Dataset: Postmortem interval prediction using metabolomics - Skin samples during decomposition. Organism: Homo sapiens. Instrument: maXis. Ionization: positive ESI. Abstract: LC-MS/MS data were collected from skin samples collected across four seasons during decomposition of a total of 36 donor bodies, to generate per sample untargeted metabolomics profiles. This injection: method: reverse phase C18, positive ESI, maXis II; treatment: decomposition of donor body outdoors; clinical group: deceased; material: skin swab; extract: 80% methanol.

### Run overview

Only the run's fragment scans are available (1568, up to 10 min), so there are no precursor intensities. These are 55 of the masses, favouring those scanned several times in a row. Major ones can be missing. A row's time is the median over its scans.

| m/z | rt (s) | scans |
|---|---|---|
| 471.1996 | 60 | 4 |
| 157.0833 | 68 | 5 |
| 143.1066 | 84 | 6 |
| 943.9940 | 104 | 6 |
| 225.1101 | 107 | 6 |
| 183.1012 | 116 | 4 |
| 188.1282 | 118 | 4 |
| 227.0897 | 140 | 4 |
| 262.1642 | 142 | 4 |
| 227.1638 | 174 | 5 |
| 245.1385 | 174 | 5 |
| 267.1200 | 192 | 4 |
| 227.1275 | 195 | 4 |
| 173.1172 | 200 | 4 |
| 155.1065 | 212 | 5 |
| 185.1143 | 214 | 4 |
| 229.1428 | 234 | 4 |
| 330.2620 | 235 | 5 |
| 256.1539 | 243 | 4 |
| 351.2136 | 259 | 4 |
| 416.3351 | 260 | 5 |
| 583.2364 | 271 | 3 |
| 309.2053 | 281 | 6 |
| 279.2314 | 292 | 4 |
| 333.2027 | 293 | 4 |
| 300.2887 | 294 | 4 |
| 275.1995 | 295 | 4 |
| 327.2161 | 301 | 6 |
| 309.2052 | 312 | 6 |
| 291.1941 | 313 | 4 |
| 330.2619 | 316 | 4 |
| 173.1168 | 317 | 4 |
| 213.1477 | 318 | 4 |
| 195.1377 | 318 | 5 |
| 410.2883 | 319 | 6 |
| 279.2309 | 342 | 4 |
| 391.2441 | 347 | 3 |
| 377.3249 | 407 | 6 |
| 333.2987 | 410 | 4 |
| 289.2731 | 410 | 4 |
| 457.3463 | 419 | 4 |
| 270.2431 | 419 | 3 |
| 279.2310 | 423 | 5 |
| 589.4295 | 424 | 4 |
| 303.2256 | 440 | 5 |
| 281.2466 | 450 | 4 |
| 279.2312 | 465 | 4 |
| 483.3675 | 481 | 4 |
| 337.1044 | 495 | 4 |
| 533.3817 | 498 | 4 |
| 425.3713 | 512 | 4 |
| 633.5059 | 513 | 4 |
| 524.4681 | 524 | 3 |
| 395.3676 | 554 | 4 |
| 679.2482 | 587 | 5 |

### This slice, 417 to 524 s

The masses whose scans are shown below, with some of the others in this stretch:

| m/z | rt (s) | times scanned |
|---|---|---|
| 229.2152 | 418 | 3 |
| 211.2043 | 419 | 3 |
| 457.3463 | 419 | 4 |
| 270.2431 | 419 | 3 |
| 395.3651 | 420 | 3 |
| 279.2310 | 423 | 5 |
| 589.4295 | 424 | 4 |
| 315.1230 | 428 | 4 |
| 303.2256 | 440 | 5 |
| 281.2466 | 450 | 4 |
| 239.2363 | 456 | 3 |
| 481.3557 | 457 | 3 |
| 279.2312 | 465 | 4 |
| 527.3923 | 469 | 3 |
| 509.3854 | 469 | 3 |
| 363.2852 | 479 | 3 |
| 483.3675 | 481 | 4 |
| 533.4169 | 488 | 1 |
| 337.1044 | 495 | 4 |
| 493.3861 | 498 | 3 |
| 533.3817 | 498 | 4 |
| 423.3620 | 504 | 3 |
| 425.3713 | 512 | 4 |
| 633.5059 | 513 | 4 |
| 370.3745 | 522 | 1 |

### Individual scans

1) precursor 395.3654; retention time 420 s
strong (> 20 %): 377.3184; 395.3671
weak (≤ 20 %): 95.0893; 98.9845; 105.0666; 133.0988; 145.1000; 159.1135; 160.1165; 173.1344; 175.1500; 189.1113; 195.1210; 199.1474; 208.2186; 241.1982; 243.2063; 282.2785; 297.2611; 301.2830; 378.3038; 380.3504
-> Ion formula probably C29H47+. This scan alone may not settle the call.

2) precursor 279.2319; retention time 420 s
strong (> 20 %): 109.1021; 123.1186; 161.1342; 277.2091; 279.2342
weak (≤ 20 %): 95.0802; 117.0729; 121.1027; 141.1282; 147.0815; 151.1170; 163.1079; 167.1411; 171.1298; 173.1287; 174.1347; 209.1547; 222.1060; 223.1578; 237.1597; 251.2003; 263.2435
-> Peaks explained: 161.1342 C12H17+, 123.1186 C9H15+, 109.1021 C8H13+. Ion formula probably C18H31O2+.

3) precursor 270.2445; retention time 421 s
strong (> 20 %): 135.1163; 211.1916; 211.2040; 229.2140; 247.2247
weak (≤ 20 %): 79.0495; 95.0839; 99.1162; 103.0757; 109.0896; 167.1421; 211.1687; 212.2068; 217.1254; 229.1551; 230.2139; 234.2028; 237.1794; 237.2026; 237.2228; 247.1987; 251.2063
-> C16H32NO2+; most likely C16H31NO2 as [M+H]+. No structure assigned. This scan alone may not settle the call.
Structure candidates for C16H31NO2 [M+H]+, most likely first: (ethylideneamino) tetradecanoate, CC=NOC(=O)CCCCCCCCCCCCC 0.14; not listed 0.86

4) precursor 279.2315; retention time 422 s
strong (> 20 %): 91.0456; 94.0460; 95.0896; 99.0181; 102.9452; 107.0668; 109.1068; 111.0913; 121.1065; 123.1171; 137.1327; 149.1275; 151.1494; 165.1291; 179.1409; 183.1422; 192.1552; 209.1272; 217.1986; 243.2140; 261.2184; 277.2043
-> By mass alone: 165.1291 C11H17O+, 151.1494 C11H19+.

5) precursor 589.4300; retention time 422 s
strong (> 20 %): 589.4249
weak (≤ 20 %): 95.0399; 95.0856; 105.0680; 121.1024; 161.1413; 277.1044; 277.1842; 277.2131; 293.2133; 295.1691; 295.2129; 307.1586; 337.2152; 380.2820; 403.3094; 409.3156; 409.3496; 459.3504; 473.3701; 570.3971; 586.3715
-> By mass alone: 161.1413 C6H17N4O+, 121.1024 C9H13+.

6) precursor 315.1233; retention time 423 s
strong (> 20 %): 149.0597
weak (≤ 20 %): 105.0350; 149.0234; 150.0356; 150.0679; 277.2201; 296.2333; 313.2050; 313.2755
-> Tentatively Diethylene glycol dibenzoate, O=C(OCCOCCOC(=O)c1ccccc1)c1ccccc1 (C18H18O5, [M+H]+). This scan alone may not settle the call.
Structure candidates for C18H18O5 [M+H]+, most likely first: Diethylene glycol dibenzoate, O=C(OCCOCCOC(=O)c1ccccc1)c1ccccc1 0.62; not listed 0.38

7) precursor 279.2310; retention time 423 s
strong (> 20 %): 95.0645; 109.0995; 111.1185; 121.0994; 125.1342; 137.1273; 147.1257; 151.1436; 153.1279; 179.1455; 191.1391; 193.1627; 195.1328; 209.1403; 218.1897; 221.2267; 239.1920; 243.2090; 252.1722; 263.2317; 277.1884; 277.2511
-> Losses from the precursor: 2 H2O to 243.2090. By mass alone: 125.1342 C9H17+, 111.1185 C8H15+.

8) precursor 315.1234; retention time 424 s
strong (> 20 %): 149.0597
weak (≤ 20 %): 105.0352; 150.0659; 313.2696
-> Assigned product ions: 149.0597 C9H9O2+, 105.0352 C7H5O+. [M+H]+ of C18H18O5, probably Diethylene glycol dibenzoate, O=C(OCCOCCOC(=O)c1ccccc1)c1ccccc1.
Structure candidates for C18H18O5 [M+H]+, most likely first: Diethylene glycol dibenzoate, O=C(OCCOCCOC(=O)c1ccccc1)c1ccccc1 0.86; not listed 0.14

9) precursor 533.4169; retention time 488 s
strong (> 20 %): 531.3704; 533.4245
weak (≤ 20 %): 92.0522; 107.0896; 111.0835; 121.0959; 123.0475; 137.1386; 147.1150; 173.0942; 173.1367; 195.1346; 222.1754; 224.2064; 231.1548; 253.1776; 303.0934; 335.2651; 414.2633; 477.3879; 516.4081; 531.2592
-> By mass alone: 121.0959 C4H13N2O2+.

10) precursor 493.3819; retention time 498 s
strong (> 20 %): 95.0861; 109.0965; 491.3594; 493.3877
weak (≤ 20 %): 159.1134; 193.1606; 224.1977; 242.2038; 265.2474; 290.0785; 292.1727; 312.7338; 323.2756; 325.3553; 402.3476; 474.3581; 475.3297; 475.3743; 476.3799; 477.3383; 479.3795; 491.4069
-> Losses from the precursor: H2O to 475.3743. By mass alone: 95.0861 C7H11+.

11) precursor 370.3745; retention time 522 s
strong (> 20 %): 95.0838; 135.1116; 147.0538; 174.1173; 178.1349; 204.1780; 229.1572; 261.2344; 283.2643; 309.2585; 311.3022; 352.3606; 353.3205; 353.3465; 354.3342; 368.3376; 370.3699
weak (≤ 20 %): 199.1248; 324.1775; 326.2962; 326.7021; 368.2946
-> Losses from the precursor: NH3 to 353.3465, C3H9N to 311.3022. By mass alone: 135.1116 C5H15N2O2+.

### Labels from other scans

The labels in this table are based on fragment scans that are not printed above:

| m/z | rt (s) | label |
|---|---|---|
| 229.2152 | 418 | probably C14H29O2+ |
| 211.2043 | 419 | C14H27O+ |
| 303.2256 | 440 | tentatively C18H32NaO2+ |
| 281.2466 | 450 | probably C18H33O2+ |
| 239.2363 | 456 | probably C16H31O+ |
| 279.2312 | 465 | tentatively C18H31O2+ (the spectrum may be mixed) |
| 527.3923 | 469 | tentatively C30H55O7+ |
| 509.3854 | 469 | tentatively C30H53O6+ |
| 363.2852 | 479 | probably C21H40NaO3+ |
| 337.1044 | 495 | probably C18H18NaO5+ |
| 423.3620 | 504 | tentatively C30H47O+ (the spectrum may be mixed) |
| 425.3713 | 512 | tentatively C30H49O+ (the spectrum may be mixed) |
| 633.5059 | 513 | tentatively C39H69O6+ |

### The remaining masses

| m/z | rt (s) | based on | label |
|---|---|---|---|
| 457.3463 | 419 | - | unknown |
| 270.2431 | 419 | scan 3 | probably C16H31NO2 [M+H]+ |
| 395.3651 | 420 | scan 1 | tentatively C29H47+ |
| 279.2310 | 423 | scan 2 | tentatively C18H31O2+ |
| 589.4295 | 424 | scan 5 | unknown |
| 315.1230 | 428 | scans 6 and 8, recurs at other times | likely Diethylene glycol dibenzoate, C18H18O5 [M+H]+, usually a lab contaminant (perhaps background, or a peak's tail) |
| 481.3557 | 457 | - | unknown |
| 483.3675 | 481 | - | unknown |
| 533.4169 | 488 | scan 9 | unknown |
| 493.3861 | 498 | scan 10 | unknown |
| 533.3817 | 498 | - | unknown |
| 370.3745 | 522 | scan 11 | unknown |